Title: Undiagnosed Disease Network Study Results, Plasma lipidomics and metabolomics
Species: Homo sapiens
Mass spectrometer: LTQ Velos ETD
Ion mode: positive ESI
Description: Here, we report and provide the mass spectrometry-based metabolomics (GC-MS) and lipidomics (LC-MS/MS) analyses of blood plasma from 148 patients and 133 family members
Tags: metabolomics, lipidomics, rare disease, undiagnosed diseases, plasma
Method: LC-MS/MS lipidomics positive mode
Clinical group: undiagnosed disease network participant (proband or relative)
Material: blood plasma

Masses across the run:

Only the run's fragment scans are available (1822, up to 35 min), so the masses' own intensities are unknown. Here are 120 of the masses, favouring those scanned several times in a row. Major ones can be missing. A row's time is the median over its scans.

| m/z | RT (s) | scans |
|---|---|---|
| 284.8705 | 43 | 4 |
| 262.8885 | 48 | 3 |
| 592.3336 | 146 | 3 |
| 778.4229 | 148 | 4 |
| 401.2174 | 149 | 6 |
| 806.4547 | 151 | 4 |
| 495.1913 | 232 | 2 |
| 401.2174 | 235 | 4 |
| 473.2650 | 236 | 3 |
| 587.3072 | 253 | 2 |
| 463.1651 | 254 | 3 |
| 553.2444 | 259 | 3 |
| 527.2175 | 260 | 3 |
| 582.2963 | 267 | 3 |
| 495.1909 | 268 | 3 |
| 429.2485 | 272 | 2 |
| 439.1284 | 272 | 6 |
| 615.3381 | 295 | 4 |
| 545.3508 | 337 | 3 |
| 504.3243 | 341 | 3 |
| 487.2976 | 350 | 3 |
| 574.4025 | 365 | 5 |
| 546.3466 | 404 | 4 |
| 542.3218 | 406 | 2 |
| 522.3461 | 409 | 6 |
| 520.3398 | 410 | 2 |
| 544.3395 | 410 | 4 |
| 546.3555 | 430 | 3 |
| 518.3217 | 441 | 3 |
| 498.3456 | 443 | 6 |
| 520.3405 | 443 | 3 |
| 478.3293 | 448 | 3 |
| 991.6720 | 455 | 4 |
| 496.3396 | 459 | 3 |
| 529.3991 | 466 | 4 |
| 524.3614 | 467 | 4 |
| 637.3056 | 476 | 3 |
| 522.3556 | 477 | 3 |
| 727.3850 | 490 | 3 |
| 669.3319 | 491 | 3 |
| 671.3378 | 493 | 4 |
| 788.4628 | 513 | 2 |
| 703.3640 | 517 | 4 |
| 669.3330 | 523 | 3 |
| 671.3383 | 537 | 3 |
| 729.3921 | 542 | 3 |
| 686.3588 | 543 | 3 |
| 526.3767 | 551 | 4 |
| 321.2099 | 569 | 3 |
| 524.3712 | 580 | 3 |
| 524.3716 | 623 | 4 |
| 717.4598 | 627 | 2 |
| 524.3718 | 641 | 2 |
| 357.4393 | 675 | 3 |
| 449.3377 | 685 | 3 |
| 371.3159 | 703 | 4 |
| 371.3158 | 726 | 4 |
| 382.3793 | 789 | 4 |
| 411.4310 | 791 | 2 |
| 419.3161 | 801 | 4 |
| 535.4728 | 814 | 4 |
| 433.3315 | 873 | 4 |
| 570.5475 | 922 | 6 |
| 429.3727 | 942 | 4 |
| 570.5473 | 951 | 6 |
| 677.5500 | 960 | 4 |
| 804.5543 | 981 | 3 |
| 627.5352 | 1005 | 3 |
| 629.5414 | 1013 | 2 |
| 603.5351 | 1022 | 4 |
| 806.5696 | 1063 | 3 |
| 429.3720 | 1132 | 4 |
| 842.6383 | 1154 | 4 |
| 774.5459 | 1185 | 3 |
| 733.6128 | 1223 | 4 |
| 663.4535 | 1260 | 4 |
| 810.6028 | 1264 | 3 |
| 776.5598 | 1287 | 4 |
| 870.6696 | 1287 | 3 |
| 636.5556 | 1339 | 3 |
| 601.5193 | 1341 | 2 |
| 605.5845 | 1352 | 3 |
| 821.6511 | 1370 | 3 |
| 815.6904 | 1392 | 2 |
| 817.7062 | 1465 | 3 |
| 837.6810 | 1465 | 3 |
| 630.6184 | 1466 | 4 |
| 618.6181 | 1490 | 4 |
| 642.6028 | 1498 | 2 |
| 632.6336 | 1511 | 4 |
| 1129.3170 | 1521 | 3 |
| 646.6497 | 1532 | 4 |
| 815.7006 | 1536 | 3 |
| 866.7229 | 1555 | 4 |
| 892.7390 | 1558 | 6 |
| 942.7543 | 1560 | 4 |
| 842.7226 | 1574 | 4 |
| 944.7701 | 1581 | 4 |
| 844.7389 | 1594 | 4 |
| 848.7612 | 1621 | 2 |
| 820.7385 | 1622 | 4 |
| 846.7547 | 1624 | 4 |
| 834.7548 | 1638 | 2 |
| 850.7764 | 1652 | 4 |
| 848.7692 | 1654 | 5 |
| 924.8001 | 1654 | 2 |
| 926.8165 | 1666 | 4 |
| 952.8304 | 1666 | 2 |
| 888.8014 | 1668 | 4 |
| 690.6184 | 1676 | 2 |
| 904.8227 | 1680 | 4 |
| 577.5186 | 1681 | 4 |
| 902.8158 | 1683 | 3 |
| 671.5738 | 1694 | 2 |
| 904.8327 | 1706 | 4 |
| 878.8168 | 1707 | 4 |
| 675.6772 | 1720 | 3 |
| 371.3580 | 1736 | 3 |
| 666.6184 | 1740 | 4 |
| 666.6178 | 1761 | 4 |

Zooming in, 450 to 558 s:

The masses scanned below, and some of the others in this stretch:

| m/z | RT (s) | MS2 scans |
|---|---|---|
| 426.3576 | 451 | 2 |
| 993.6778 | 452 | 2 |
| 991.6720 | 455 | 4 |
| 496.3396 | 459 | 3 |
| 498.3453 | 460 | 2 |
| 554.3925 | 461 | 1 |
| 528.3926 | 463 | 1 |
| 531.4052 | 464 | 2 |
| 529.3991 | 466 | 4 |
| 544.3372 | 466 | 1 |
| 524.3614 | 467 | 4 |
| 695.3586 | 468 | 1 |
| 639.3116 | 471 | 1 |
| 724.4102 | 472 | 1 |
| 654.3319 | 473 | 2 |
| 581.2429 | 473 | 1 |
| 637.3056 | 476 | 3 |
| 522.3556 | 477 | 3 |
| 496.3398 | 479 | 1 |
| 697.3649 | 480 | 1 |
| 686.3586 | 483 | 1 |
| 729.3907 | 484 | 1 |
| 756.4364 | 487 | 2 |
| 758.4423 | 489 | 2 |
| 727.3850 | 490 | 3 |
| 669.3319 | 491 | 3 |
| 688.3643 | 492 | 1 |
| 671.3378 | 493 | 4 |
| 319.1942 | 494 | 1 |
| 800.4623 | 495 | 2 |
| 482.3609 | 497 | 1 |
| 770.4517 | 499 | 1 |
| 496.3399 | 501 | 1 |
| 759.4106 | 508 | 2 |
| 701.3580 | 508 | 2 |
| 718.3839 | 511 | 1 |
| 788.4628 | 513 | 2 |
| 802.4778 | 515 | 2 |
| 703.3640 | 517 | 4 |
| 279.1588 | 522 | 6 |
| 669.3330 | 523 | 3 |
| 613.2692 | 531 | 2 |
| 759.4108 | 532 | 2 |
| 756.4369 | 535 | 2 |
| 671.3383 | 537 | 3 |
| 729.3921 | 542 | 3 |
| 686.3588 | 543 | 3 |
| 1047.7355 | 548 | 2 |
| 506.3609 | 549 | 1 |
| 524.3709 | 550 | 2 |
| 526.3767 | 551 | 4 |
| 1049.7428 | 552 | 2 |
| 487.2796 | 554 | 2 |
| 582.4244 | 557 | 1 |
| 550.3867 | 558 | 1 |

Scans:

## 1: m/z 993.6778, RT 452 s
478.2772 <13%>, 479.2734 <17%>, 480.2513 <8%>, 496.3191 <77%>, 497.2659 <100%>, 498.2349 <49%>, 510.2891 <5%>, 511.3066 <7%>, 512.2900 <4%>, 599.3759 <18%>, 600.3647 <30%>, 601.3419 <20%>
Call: Ion formula probably C48H101N2O14P2+. What was isolated is the M+2 isotope of that ion. (p = 0.87)

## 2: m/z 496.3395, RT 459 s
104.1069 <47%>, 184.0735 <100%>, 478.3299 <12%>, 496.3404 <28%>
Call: LPC 16:0, C24H50NO7P, [M+H]+; lysophosphatidylcholine by its class-specific fragments.
Peak formulas, by exact mass:
104.1069: C5H14NO+
184.0735: C5H15NO4P+
478.3299: C24H49NO6P+
496.3404: C24H51NO7P+ precursor

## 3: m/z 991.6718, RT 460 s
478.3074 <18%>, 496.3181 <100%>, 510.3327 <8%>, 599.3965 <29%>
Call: Elutes with scan 2, and the two masses fit one molecule, C24H50NO7P, as [M+H]+ there and [2M+H]+ here. So this ion is probably C48H101N2O14P2+.
Peak formulas, by exact mass:
496.3181: C27H47NO5P+
599.3965: C28H61N2O7P2+

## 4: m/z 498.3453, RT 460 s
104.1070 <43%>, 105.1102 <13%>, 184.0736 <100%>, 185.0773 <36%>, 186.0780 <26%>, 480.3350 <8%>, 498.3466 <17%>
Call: Ion formula probably C24H51NO7P+. What was isolated is the M+2 isotope of that ion. (p = 0.57)

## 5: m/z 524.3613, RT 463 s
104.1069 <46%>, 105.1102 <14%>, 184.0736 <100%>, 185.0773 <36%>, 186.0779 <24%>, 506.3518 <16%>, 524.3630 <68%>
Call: Composition C26H53NO7P+; not identified further. (p = 0.95) Class: Glycerophospholipids. What was isolated is the M+2 isotope of that ion.

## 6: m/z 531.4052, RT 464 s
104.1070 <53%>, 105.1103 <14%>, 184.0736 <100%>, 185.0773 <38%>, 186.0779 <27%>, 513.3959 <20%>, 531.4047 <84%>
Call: Losses from the precursor: H2O to 513.3959. By mass alone: 104.1070 C5H14NO+. No formula scored well. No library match.

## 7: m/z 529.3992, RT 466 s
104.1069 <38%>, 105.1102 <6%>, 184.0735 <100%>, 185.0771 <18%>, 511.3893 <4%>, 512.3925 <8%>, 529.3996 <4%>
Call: By mass alone: 104.1069 C5H14NO+. Formula candidates: C25H58N2O7P+ 0.15. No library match.

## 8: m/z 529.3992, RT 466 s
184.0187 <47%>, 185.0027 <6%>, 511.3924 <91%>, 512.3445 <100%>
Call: Ion formula probably C32H53N2O4+. Much of the strong signal is not assigned to this ion.

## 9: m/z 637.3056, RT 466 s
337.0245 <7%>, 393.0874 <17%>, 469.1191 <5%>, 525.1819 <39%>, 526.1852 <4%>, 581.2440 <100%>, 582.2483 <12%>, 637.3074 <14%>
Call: Ion formula probably C33H51O8P2+. (p = 0.58).
Candidates for C33H50O8P2 [M+H]+, with the chance of each:
CC(C)(C)c1ccc(OP2(=O)OCC3(CO2)COP(=O)(Oc2ccc(C(C)(C)C)cc2C(C)(C)C)OC3)c(C(C)(C)C)c1 0.47
not listed 0.53
Peak formulas, by exact mass:
337.0245: C11H15O8P2+
393.0874: C15H23O8P2+
469.1191: C21H27O8P2+
525.1819: C25H35O8P2+
581.2440: C29H43O8P2+
637.3074: C33H51O8P2+ precursor

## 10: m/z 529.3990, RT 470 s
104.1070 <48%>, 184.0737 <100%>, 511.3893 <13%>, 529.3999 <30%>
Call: Losses from the precursor: H2O to 511.3893. Formula candidates: C32H53N2O4+ 0.76; C25H58N2O7P+ 0.21. The first would be C32H52N2O4 as [M+H]+. If C32H53N2O4+: peaks explained: 511.3893 C32H51N2O3+, 104.1070 C5H14NO+. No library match.

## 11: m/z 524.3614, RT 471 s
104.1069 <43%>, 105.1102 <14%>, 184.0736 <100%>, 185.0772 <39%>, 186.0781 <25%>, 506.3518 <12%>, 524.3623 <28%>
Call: Ion formula probably C26H53NO7P+. (p = 0.85) Class: Glycerophospholipids. What was isolated is the M+2 isotope of that ion.

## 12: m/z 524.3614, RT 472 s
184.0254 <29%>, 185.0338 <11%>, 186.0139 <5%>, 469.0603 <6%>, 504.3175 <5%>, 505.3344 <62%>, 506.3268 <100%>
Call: Ion formula probably C26H53NO7P+. What was isolated is the M+2 isotope of that ion.

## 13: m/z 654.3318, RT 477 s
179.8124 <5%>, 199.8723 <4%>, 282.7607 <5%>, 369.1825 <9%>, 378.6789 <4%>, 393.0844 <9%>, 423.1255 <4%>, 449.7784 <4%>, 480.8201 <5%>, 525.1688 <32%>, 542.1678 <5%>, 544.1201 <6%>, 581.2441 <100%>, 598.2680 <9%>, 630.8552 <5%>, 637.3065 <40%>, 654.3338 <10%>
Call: Tentatively CC(C)(C)c1ccc(OP2(=O)OCC3(CO2)COP(=O)(Oc2ccc(C(C)(C)C)cc2C(C)(C)C)OC3)c(C(C)(C)C)c1 or a related isomer (C33H50O8P2, [M+NH4]+). (p = 0.51).
Candidates for C33H50O8P2 [M+NH4]+, with the chance of each:
CC(C)(C)c1ccc(OP2(=O)OCC3(CO2)COP(=O)(Oc2ccc(C(C)(C)C)cc2C(C)(C)C)OC3)c(C(C)(C)C)c1 0.39
not listed 0.61
Peak formulas, by exact mass:
369.1825: C19H30O5P+
581.2441: C29H43O8P2+
598.2680: C29H46NO8P2+
637.3065: C33H51O8P2+
654.3338: C33H54NO8P2+ precursor

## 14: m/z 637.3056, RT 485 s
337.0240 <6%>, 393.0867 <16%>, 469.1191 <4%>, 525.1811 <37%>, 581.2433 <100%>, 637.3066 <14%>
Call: Comes out with scan 13, and together they fit one molecule, C33H50O8P2, as [M+NH4]+ there and [M+H]+ here. The ion is then C33H51O8P2+.
Peak formulas, by exact mass:
337.0240: C11H15O8P2+
393.0867: C15H23O8P2+
469.1191: C21H27O8P2+
525.1811: C25H35O8P2+
581.2433: C29H43O8P2+
637.3066: C33H51O8P2+ precursor

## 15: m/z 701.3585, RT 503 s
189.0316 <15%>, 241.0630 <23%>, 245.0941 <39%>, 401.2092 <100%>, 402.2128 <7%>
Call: Ion formula probably C35H59O10P2+. (p = 0.75).
Peak formulas, by exact mass:
189.0316: C7H10O4P+
241.0630: C11H14O4P+
245.0941: C11H18O4P+
401.2092: C20H34O6P+

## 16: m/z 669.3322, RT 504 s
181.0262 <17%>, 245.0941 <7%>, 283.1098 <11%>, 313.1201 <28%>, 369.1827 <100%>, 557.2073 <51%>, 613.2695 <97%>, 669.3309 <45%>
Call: Losses from the precursor: C4H8 to 613.2695. Formula candidates: C41H46N2NaO5+ 0.09. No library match.

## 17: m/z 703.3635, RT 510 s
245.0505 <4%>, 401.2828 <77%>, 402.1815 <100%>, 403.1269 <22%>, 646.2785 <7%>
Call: Ion formula probably C35H59O10P2+. What was isolated is the M+2 isotope of that ion. (p = 0.65)

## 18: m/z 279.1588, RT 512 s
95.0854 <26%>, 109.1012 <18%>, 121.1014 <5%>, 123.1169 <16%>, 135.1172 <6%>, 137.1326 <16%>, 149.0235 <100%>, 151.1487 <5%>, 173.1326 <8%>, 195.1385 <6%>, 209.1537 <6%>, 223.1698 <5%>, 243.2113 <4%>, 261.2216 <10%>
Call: C16H23O4+; most likely C16H22O4 as [M+H]+. No structure assigned. (p = 0.98). Class: Benzene and substituted derivatives.
Peak formulas, by exact mass:
95.0854: C7H11+
109.1012: C8H13+
121.1014: C9H13+
123.1169: C9H15+
135.1172: C10H15+
137.1326: C10H17+
149.0235: C8H5O3+
151.1487: C11H19+
173.1326: C13H17+
195.1385: C12H19O2+
209.1537: C13H21O2+
223.1698: C14H23O2+

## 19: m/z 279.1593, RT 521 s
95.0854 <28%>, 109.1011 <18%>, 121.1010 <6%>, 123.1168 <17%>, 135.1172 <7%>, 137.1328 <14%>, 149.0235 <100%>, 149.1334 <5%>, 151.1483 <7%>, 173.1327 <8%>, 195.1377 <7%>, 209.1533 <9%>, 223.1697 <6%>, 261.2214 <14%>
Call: C16H23O4+; most likely C16H22O4 as [M+H]+. No structure assigned. (p = 0.98). Class: Benzene and substituted derivatives.
Peak formulas, by exact mass:
95.0854: C7H11+
109.1011: C8H13+
121.1010: C9H13+
123.1168: C9H15+
135.1172: C10H15+
137.1328: C10H17+
149.0235: C8H5O3+
149.1334: C11H17+
151.1483: C11H19+
173.1327: C13H17+
195.1377: C12H19O2+
209.1533: C13H21O2+
223.1697: C14H23O2+

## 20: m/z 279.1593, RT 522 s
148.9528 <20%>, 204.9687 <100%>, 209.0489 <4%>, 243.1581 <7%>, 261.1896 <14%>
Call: Composition C16H23O4+; not identified further. A better scan would help confirm this. Much of the strong signal is not assigned to this ion.

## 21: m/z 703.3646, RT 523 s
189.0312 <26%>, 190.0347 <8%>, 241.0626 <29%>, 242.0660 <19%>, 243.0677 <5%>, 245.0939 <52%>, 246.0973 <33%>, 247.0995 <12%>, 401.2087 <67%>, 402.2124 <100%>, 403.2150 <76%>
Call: Ion formula probably C35H59O10P2+. What was isolated is the M+2 isotope of that ion. (p = 0.69)

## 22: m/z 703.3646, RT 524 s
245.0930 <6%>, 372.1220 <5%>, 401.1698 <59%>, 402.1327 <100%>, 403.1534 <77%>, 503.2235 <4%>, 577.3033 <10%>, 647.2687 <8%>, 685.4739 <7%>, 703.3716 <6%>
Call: Ion formula probably C35H59O10P2+. What was isolated is the M+2 isotope of that ion.

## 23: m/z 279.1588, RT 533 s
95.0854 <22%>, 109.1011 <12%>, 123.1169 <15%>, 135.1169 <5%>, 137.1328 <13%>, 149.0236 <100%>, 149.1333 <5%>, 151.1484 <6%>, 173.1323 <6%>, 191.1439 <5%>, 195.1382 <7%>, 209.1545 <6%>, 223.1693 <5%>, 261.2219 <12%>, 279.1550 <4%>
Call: C16H23O4+; most likely C16H22O4 as [M+H]+. No structure assigned. (p = 0.89). Class: Benzene and substituted derivatives. A better scan would help confirm this.
Candidates for C16H22O4 [M+H]+, with the chance of each:
Dibutyl phthalate, CCCCOC(=O)c1ccccc1C(=O)OCCCC 0.21
Diisobutyl phthalate, CC(C)COC(=O)c1ccccc1C(=O)OCC(C)C 0.07
Octyl hydrogen phthalate, CCCCCCCCOC(=O)c1ccccc1C(=O)O 0.05
MEHP, CCCCC(CC)COC(=O)c1ccccc1C(=O)O 0.04
di-sec-butyl phthalate, CCC(C)OC(=O)c1ccccc1C(=O)OC(C)CC 0.03
not listed 0.60
Peak formulas, by exact mass:
95.0854: C7H11+
109.1011: C8H13+
123.1169: C9H15+
135.1169: C10H15+
137.1328: C10H17+
149.0236: C8H5O3+
149.1333: C11H17+
151.1484: C11H19+
173.1323: C13H17+
191.1439: C13H19O+
195.1382: C12H19O2+
209.1545: C13H21O2+
223.1693: C14H23O2+

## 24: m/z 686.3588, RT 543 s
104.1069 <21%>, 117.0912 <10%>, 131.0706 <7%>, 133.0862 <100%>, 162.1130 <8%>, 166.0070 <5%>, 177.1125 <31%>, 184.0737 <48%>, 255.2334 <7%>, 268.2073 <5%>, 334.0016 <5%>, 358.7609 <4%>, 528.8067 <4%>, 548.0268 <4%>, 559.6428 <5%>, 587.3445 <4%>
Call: By mass alone: 162.1130 C7H16NO3+, 133.0862 C6H13O3+, 131.0706 C6H11O3+, 117.0912 C6H13O2+, 104.1069 C5H14NO+. No formula scored well. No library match.

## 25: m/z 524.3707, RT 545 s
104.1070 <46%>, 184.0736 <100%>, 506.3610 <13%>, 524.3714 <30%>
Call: LPC 18:0, C26H54NO7P, [M+H]+; lysophosphatidylcholine by its class-specific fragments.
Peak formulas, by exact mass:
104.1070: C5H14NO+
184.0736: C5H15NO4P+
506.3610: C26H53NO6P+
524.3714: C26H55NO7P+ precursor

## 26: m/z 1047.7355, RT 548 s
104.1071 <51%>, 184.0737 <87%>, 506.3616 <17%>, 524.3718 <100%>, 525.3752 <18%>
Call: Elutes with scan 25, and together they fit one molecule, C26H54NO7P, as [M+H]+ there and [2M+H]+ here. That would make the ion C52H109N2O14P2+.
Peak formulas, by exact mass:
104.1071: C5H14NO+
184.0737: C5H15NO4P+

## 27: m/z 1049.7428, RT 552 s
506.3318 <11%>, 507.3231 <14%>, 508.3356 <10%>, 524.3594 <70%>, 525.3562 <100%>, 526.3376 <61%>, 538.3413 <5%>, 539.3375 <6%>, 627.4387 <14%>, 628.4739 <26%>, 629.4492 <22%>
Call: Composition C52H109N2O14P2+; not identified further. What was isolated is the M+2 isotope of that ion.

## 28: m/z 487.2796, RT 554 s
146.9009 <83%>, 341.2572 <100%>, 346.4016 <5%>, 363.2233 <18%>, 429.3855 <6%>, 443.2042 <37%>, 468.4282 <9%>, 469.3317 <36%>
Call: Ion formula probably C23H45NaO7P+. A better scan would help confirm this.

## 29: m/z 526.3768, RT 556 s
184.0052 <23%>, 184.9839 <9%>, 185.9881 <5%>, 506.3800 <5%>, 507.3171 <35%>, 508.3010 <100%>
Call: Ion formula probably C26H55NO7P+. What was isolated is the M+2 isotope of that ion.

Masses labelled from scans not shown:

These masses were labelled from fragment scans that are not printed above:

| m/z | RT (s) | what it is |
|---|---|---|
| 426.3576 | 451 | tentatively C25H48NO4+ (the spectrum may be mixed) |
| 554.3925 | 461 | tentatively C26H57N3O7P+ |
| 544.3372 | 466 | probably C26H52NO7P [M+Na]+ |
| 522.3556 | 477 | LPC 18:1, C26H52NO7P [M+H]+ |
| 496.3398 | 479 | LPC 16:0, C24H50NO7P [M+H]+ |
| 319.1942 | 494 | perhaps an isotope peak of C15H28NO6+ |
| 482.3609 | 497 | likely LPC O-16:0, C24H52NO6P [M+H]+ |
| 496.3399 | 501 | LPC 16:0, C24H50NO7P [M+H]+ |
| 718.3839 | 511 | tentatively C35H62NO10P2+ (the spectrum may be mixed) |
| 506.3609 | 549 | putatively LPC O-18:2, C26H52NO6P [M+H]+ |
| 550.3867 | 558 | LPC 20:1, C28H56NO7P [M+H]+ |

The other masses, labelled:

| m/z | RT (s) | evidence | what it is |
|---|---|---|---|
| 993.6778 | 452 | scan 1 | perhaps an isotope peak of C48H101N2O14P2+ |
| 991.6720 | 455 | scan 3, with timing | probably [2M+H]+ of the molecule that gives 496.3396 (LPC 16:0) |
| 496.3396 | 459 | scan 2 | LPC 16:0, C24H50NO7P [M+H]+ |
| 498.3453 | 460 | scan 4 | perhaps an isotope peak of C24H51NO7P+ |
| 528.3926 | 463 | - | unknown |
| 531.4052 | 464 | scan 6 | unknown |
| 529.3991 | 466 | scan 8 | tentatively C32H53N2O4+ (the spectrum may be mixed) |
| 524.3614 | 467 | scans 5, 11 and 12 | perhaps an isotope peak of C26H53NO7P+ |
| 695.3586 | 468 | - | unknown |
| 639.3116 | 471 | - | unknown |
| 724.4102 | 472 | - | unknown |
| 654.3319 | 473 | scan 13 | tentatively CC(C)(C)c1ccc(OP2(=O)OCC3(CO2)COP(=O)(Oc2ccc(C(C)(C)C)cc2C(C)(C)C)OC3)c(C(C)(C)C)c1 or an isomer, C33H50O8P2 [M+NH4]+, usually a lab contaminant |
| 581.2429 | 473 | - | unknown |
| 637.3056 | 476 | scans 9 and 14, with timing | probably [M+H]+ of the molecule that gives 654.3319 (C33H50O8P2), usually a lab contaminant |
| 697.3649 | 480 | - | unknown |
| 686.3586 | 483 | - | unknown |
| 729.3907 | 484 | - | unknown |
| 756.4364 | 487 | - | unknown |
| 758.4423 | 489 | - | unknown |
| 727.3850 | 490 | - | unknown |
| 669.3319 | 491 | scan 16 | unknown |
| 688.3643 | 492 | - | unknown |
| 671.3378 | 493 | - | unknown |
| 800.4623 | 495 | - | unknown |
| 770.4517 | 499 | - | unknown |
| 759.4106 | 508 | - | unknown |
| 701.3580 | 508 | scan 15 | tentatively C35H59O10P2+ |
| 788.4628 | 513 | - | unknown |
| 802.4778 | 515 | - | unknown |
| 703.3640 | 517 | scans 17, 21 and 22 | perhaps an isotope peak of C35H59O10P2+ |
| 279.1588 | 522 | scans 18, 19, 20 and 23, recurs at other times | probably C16H22O4 [M+H]+ (perhaps background, or a peak's tail) |
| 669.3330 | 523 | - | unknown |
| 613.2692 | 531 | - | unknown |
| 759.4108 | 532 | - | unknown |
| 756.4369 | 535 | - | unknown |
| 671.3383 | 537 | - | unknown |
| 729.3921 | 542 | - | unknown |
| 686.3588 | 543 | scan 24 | unknown |
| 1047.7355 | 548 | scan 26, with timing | probably [2M+H]+ of the molecule that gives 524.3709 (LPC 18:0) |
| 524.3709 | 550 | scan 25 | LPC 18:0, C26H54NO7P [M+H]+ |
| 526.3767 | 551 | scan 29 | perhaps an isotope peak of C26H55NO7P+ |
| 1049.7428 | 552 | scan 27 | perhaps an isotope peak of C52H109N2O14P2+ |
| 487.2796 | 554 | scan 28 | tentatively C23H45NaO7P+ |
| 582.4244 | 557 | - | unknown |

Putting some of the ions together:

- At 459 s, 2 masses probably come from one molecule, LPC 16:0 (C24H50NO7P): 496.3396 [M+H]+ and 991.6720 [2M+H]+.
- At 473 s, 2 masses probably come from one molecule, tentatively CC(C)(C)c1ccc(OP2(=O)OCC3(CO2)COP(=O)(Oc2ccc(C(C)(C)C)cc2C(C)(C)C)OC3)c(C(C)(C)C)c1 or an isomer (C33H50O8P2), usually a lab contaminant: 654.3319 [M+NH4]+ and 637.3056 [M+H]+.
- At 550 s, 2 masses probably come from one molecule, LPC 18:0 (C26H54NO7P): 524.3709 [M+H]+ and 1047.7355 [2M+H]+.